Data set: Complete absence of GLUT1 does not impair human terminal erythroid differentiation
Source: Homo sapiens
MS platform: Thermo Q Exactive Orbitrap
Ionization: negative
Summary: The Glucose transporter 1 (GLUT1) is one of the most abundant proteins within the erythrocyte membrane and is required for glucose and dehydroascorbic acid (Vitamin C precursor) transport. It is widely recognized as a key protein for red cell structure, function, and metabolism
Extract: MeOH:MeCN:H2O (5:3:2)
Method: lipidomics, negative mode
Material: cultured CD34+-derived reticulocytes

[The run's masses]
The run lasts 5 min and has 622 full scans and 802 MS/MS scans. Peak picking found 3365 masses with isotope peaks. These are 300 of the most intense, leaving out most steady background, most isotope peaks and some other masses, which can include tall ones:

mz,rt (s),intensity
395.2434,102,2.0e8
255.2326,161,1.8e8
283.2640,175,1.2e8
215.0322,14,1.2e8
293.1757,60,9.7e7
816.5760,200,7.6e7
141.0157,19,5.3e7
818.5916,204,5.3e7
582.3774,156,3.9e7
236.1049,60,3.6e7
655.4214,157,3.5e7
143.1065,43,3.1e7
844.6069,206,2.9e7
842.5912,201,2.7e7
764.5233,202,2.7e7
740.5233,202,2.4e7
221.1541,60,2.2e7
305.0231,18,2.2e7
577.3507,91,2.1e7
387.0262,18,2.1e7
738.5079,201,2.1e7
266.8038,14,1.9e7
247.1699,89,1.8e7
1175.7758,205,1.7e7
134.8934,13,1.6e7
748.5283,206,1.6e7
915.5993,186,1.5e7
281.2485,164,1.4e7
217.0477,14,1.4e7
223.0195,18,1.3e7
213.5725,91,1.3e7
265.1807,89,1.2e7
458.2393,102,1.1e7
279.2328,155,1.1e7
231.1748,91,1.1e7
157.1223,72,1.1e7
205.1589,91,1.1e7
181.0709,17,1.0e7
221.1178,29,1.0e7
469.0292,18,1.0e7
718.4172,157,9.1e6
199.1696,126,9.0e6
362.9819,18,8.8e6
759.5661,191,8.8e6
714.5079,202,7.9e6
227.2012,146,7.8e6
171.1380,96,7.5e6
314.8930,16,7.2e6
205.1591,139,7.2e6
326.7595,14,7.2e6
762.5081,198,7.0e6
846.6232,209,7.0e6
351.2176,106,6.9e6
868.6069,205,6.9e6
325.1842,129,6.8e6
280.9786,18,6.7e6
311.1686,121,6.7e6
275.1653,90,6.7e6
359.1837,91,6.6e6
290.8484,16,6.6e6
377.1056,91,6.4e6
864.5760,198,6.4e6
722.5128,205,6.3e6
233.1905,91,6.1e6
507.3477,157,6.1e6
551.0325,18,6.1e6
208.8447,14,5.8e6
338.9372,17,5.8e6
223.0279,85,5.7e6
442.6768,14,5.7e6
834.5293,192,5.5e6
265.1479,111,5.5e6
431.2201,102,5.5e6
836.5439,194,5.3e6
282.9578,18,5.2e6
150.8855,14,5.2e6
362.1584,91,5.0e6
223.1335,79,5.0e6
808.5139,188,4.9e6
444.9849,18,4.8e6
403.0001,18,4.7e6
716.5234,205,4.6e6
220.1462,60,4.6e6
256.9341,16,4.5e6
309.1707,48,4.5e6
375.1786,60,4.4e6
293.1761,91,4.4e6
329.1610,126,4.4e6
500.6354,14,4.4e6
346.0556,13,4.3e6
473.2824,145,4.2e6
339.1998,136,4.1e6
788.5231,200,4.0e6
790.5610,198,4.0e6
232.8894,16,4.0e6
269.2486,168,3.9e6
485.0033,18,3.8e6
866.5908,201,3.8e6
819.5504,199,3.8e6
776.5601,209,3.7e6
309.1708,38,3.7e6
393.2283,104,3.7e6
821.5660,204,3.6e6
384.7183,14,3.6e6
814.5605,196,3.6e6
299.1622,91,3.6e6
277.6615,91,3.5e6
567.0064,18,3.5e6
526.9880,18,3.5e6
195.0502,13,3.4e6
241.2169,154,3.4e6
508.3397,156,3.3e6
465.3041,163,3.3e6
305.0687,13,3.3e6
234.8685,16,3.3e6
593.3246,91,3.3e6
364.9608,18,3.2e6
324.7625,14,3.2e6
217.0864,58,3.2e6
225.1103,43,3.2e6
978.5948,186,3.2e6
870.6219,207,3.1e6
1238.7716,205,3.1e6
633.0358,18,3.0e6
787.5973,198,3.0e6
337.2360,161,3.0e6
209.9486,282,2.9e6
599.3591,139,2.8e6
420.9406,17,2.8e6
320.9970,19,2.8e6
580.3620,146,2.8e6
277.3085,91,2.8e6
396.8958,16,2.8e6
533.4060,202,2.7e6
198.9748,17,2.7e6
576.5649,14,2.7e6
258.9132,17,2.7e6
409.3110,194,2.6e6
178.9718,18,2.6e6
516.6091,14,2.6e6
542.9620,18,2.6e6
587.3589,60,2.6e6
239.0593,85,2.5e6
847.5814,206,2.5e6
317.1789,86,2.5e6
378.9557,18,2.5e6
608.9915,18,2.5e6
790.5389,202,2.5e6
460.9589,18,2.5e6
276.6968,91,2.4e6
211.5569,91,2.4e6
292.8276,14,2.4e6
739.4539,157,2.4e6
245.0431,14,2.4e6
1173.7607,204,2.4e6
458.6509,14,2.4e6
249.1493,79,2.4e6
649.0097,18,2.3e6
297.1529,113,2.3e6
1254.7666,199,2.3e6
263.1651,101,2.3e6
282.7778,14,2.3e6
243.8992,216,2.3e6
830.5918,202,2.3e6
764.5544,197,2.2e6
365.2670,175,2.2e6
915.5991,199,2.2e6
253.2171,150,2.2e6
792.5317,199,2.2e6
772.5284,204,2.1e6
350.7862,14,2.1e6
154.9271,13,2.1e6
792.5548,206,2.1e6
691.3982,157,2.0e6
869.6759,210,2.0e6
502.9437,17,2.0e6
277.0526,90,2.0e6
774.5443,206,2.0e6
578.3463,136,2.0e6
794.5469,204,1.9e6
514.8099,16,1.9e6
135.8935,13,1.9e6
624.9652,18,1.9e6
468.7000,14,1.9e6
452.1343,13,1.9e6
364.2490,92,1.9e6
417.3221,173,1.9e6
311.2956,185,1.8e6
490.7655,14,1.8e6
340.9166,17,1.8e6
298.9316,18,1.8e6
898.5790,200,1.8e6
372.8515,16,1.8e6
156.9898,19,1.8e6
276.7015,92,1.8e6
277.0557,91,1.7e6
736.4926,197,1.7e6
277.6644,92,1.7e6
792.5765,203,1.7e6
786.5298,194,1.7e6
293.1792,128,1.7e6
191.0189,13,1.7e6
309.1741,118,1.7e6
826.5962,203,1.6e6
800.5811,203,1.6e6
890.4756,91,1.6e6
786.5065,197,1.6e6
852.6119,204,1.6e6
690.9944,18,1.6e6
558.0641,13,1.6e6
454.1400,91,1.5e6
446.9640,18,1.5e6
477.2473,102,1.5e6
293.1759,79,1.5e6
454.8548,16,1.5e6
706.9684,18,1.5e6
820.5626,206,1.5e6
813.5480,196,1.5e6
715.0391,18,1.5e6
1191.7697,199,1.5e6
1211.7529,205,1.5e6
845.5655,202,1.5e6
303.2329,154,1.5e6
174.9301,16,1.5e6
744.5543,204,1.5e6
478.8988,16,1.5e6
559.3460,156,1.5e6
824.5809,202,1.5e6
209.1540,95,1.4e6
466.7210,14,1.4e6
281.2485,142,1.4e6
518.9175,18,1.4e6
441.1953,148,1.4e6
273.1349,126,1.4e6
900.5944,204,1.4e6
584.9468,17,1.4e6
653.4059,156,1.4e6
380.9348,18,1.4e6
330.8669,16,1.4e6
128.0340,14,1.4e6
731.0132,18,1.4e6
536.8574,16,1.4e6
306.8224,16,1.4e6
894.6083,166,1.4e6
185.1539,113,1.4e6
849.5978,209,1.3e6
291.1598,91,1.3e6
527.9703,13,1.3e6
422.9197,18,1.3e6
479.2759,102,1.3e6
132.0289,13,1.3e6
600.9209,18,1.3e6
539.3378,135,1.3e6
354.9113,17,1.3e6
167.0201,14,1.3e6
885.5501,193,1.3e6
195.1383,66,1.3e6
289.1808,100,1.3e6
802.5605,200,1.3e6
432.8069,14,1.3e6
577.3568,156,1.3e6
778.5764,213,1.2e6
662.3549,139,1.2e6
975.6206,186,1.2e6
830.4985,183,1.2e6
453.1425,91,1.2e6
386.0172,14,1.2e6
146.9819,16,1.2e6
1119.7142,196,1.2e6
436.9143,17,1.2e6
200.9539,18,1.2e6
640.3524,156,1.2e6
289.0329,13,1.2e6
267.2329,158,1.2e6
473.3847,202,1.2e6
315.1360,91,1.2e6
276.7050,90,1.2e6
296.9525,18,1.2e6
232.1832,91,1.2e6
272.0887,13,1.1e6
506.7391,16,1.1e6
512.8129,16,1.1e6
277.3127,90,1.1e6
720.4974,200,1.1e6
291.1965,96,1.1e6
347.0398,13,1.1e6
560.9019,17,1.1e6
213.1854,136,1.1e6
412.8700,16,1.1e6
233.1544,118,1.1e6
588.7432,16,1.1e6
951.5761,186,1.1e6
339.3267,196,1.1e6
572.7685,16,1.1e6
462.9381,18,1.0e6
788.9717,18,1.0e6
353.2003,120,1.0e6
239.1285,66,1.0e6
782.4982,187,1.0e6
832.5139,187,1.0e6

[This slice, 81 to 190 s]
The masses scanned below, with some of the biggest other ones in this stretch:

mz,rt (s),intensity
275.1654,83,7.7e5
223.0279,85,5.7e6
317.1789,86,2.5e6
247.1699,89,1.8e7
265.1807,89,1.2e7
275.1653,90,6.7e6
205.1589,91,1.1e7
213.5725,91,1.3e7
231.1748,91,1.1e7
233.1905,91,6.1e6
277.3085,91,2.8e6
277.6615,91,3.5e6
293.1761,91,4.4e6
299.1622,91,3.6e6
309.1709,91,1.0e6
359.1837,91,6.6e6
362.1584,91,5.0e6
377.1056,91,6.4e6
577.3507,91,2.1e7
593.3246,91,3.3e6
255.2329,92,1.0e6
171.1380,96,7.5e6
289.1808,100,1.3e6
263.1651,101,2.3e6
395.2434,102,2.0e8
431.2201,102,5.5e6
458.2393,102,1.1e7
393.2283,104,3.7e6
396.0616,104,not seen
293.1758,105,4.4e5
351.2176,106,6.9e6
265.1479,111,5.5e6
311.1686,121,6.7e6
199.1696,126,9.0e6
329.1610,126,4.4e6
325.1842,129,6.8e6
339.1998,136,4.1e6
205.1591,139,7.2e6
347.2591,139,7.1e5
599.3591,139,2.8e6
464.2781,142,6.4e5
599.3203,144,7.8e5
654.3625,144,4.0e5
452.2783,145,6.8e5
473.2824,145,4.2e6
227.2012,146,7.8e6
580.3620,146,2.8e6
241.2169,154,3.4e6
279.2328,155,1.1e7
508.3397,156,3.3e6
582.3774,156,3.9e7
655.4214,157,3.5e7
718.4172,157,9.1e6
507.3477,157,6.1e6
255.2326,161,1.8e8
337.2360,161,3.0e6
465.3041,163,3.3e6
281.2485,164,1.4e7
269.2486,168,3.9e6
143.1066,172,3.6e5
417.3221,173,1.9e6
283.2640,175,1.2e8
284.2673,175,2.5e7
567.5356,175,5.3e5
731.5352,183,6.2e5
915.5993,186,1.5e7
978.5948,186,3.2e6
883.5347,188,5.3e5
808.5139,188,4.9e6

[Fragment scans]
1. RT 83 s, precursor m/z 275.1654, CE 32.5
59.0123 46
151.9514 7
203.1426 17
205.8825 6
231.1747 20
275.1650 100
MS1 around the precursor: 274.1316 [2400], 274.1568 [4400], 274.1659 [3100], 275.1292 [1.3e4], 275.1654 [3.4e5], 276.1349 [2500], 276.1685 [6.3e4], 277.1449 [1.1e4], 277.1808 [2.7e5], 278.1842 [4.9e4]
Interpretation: Ion C17H23O3-, likely [M-H]- of C17H24O3; structure open.

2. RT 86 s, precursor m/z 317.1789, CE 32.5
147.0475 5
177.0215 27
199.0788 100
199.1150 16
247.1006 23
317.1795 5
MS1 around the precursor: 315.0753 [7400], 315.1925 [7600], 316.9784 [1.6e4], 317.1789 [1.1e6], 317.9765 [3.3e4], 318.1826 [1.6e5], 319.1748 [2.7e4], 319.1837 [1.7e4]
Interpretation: Ion C16H29O4S-; neutral C16H30O4S, RDBE 2; structure open.
Peaks: 147.0475 = C6H11O2S- | 177.0215 = C6H9O4S- | 199.0788 = C10H15O2S- | 199.1150 = C11H19OS- | 247.1006 = C11H19O4S- loss of C5H10 | 317.1795 = C16H29O4S- (precursor)

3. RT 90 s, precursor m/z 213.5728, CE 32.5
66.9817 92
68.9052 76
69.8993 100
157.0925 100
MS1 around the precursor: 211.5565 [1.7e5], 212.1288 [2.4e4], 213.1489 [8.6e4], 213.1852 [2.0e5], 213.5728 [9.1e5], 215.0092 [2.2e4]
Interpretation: Likely inorganic or metal-containing ion.

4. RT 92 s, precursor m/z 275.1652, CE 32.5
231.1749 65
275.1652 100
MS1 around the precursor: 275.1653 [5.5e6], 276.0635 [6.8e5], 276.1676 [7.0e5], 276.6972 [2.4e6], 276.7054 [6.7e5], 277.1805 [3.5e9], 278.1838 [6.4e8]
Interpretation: Ion C17H23O3-, likely [M-H]- of C17H24O3; structure open.
Possible structures for C17H24O3 [M-H]- (probability): 3,5-Di-tert-butyl-4-hydroxycinnamic acid, (E)-, CC(C)(C)c1cc(C=CC(=O)O)cc(C(C)(C)C)c1O, p=0.33 | something else, p=0.67
Peaks: 231.1749 = C16H23O- loss of CO2 | 275.1652 = C17H23O3- (precursor)

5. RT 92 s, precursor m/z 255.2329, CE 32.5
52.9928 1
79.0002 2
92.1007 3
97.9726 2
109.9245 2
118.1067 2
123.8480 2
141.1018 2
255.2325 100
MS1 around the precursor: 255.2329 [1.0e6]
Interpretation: Tentative composition C16H31O2-.

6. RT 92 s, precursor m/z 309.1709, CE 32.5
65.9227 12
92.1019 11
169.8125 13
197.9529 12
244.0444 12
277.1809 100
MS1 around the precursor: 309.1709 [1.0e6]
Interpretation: Tentative composition C17H25O5-. Another ion of the same compound would help confirm this.

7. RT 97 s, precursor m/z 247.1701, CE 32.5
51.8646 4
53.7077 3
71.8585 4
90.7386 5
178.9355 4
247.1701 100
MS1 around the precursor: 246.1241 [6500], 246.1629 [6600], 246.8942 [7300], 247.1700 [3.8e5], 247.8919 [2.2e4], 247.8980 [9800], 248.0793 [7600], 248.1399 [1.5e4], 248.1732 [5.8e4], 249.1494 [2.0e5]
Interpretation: Tentative composition C16H23O2-. This scan alone may not settle the call.

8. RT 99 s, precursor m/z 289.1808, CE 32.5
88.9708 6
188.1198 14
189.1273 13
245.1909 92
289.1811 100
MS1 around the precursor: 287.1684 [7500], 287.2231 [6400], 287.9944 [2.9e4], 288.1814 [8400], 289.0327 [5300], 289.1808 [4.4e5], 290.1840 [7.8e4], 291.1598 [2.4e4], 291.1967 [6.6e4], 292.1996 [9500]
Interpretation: Ion C18H25O3-, likely [M-H]- of C18H26O3; structure open.

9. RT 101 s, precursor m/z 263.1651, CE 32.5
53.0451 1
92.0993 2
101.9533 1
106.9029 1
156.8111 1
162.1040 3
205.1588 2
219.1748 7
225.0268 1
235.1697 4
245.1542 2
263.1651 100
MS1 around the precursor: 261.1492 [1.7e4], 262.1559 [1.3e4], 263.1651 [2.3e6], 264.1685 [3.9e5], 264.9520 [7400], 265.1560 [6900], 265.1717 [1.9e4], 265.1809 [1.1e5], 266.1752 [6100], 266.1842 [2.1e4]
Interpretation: Ion C16H23O3-, likely [M-H]- of C16H24O3; structure open.
Possible structures for C16H24O3 [M-H]- (probability): 2-(3,5-ditert-butyl-4-hydroxyphenyl)acetic acid, CC(C)(C)c1cc(CC(=O)O)cc(C(C)(C)C)c1O, p=0.19 | something else, p=0.81
Peaks: 162.1040 = C11H14O-• | 205.1588 = C14H21O- loss of C2H2O2 | 219.1748 = C15H23O- loss of CO2 | 235.1697 = C15H23O2- loss of CO | 245.1542 = C16H21O2- loss of H2O | 263.1651 = C16H23O3- (precursor)

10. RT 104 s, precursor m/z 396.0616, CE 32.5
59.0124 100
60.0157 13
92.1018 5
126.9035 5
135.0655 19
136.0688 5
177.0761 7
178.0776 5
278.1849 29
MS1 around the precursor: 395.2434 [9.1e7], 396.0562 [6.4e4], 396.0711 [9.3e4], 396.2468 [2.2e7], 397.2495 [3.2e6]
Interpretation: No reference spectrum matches. No confident formula.

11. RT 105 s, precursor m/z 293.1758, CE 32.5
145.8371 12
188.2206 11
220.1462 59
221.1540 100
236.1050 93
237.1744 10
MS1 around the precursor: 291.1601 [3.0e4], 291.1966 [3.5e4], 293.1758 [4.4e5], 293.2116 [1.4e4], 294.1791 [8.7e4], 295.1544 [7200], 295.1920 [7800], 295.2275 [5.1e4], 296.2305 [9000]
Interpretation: Ion formula C17H25O4-; adduct and structure open.
Peaks: 220.1462 = C14H20O2-• | 221.1540 = C14H21O2- loss of C3H4O2 | 236.1050 = C13H16O4-•

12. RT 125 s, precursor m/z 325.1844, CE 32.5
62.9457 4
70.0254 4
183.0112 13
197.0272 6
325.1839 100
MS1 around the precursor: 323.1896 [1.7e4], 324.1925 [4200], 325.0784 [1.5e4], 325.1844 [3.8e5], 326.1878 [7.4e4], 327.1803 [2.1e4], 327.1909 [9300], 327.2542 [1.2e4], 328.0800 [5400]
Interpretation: Ion C18H29O3S-, likely [M-H]- of C18H30O3S; structure open.
Possible structures for C18H30O3S [M-H]- (probability): Dodecylbenzenesulfonic acid, CCCCCCCCCCCCc1ccc(S(=O)(=O)O)cc1, p=0.44 | 4-dodecan-3-ylbenzenesulfonic acid, CCCCCCCCCC(CC)c1ccc(S(=O)(=O)O)cc1, p=0.04 | 2-dodecylbenzenesulfonic acid, CCCCCCCCCCCCc1ccccc1S(=O)(=O)O, p=0.03 | something else, p=0.49
Peaks: 183.0112 = C8H7O3S- | 197.0272 = C9H9O3S- | 325.1839 = C18H29O3S- (precursor)

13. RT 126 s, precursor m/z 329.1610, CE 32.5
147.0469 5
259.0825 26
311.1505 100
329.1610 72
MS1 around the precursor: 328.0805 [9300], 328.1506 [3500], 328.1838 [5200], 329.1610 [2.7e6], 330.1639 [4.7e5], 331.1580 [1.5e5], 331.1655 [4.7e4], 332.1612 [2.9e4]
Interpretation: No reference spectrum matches. Candidate ion formulas, none certain: C17H21N4O3- 0.09.

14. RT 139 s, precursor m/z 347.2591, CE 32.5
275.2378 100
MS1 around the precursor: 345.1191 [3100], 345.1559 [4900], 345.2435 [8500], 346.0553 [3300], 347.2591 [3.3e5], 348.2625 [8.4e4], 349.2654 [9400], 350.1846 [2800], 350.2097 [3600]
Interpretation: Ion formula C22H35O3-; adduct and structure open.

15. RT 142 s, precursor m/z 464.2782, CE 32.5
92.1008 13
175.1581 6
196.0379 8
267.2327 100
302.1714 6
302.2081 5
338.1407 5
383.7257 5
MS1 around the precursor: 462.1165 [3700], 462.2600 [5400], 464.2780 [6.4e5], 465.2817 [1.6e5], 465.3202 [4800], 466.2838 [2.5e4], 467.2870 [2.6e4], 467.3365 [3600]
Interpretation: LPE 17:1, C22H44NO7P, [M-H]-; lysophosphatidylethanolamine by its class-specific fragments.
Peaks: 196.0379 = C5H11NO5P- | 302.1714 = C11H29NO6P-

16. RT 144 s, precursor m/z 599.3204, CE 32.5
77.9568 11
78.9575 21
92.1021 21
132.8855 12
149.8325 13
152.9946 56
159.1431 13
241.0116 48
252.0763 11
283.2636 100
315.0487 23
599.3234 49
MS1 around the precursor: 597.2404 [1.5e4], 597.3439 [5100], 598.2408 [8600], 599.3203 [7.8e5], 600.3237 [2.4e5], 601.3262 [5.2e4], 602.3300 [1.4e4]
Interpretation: Lipid: LPI 18:0 (C27H53O12P, [M-H]-). The spectrum gives chain length, not branching or attachment site.
Peaks: 152.9946 = C3H6O5P- | 241.0116 = C6H10O8P- | 283.2636 = C18H35O2- | 599.3234 = C27H52O12P- (precursor)

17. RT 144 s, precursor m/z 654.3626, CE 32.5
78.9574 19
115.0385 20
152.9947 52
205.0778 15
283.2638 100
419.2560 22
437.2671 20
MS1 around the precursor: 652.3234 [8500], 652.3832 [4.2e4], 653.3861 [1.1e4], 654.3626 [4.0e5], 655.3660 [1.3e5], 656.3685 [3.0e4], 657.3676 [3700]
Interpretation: Tentatively the lipid PS 23:0 (C29H56NO10P, [M+HCOO]-).
Peaks: 115.0385 = C5H7O3- | 152.9947 = C3H6O5P- | 283.2638 = C18H35O2-

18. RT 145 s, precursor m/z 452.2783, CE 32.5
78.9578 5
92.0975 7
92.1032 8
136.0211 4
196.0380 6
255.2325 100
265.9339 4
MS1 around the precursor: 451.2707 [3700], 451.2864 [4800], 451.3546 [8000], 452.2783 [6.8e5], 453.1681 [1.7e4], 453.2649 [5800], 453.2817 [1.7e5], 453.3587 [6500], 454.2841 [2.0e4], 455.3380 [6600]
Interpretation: Level 3: LPE 16:0 | C21H44NO7P | [M-H]-.
Peaks: 78.9578 = O3P- | 196.0380 = C5H11NO5P- | 255.2325 = C16H31O2-

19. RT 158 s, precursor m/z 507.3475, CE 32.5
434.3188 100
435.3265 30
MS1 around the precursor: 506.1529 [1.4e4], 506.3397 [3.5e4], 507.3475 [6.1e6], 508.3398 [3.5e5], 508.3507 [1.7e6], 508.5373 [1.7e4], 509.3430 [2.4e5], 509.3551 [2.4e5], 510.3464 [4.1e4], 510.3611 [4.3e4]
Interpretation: Tentative composition C33H47O4-.

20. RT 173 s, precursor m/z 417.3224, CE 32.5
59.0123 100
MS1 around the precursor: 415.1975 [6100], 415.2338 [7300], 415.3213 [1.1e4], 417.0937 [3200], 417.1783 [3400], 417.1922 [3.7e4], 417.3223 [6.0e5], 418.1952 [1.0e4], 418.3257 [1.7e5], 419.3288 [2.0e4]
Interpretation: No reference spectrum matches. Candidate ion formulas, none certain: C24H41N4O2- 0.09.

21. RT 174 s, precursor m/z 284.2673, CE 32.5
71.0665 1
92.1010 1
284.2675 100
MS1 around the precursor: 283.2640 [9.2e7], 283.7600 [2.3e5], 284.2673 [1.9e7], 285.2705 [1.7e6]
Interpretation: Tentative composition C18H35O2-. What was isolated is the M+1 isotope of that ion.

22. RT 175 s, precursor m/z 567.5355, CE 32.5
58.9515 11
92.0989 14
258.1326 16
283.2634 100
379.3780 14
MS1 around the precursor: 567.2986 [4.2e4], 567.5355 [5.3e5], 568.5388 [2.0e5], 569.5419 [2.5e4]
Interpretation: Ion formula C36H71O4-; adduct and structure open.
Peaks: 283.2634 = C18H35O2-

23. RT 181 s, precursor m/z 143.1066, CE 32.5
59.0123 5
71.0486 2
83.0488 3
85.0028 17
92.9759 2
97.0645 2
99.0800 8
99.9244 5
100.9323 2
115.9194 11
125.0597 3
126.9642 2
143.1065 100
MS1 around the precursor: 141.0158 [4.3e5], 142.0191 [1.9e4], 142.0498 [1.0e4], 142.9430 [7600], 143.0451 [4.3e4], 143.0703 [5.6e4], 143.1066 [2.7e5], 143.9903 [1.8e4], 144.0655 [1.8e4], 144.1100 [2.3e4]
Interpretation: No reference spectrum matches. No confident formula. Precursor loses C2H6O to 97.0645.

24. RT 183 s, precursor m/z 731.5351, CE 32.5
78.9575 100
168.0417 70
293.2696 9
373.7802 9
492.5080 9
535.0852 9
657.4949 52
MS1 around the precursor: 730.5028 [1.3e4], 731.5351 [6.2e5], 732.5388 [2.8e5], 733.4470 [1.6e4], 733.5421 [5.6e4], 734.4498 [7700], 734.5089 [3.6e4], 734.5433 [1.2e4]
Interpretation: Ion formula C39H76N2O8P-; adduct and structure open.
Peaks: 168.0417 = C4H11NO4P- | 657.4949 = C36H70N2O6P- loss of C3H6O2

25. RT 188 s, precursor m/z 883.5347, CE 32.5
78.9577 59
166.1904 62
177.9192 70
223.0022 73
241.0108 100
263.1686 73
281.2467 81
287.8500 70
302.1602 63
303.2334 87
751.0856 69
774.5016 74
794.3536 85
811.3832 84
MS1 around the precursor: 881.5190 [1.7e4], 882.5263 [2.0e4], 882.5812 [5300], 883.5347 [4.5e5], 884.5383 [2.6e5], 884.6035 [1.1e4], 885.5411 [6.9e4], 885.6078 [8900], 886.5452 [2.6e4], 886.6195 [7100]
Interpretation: Ion C47H80O13P-, likely [M-H]- of C47H81O13P; structure open. Some main peaks are unassigned, so the spectrum may be mixed.

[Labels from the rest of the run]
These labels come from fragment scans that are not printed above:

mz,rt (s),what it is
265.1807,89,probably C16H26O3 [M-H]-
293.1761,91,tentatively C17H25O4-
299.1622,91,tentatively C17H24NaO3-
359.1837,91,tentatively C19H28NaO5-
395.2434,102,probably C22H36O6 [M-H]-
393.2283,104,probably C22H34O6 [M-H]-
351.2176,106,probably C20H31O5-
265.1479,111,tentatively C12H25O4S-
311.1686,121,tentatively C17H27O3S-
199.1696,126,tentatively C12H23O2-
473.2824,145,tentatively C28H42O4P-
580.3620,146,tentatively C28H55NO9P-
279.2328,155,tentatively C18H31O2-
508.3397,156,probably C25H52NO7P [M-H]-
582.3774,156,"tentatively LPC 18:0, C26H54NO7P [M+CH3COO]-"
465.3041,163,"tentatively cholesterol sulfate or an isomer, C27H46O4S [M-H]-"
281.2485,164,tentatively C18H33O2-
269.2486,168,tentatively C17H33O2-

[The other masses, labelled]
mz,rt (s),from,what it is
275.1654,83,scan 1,probably C17H24O3 [M-H]-
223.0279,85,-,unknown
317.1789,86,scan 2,C16H29O4S-
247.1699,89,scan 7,tentatively C16H23O2-
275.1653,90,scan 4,probably C17H24O3 [M-H]-
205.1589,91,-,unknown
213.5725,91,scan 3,probably an inorganic or metal-containing ion
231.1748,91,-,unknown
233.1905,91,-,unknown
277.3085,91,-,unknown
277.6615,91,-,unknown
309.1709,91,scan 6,tentatively C17H25O5-
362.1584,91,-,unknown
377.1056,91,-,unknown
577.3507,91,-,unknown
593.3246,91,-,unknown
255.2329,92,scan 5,tentatively C16H31O2-
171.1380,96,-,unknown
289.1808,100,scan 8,probably C18H26O3 [M-H]-
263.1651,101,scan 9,probably C16H24O3 [M-H]-
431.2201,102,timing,probably [M+Cl]- of the molecule that gives 395.2434 (C22H36O6)
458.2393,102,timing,probably [M+NO3]- of the molecule that gives 395.2434 (C22H36O6)
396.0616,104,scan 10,unknown
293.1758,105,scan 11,C17H25O4-
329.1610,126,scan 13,unknown
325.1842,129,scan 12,probably C18H30O3S [M-H]-
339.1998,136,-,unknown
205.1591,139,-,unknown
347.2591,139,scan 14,probably C22H35O3-
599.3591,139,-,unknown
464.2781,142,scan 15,"LPE 17:1, C22H44NO7P [M-H]-"
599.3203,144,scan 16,"LPI 18:0, C27H53O12P [M-H]-"
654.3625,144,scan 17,"tentatively PS 23:0, C29H56NO10P [M+HCOO]-"
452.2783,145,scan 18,"LPE 16:0, C21H44NO7P [M-H]-"
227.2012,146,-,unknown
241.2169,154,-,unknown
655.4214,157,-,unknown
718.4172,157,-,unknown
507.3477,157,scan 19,tentatively C33H47O4-
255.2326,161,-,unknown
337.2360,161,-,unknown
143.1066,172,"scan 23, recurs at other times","unknown (perhaps background, or a peak's tail)"
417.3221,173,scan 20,unknown
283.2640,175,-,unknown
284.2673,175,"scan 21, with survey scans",probably an isotope peak of 283.2640
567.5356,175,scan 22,C36H71O4-
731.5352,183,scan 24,C39H76N2O8P-
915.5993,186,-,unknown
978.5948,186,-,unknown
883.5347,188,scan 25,probably C47H81O13P [M-H]- (the spectrum may be mixed)
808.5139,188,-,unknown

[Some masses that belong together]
- At 102 s, 3 masses probably come from one molecule, C22H36O6: 395.2434 [M-H]-, 431.2201 [M+Cl]- and 458.2393 [M+NO3]-.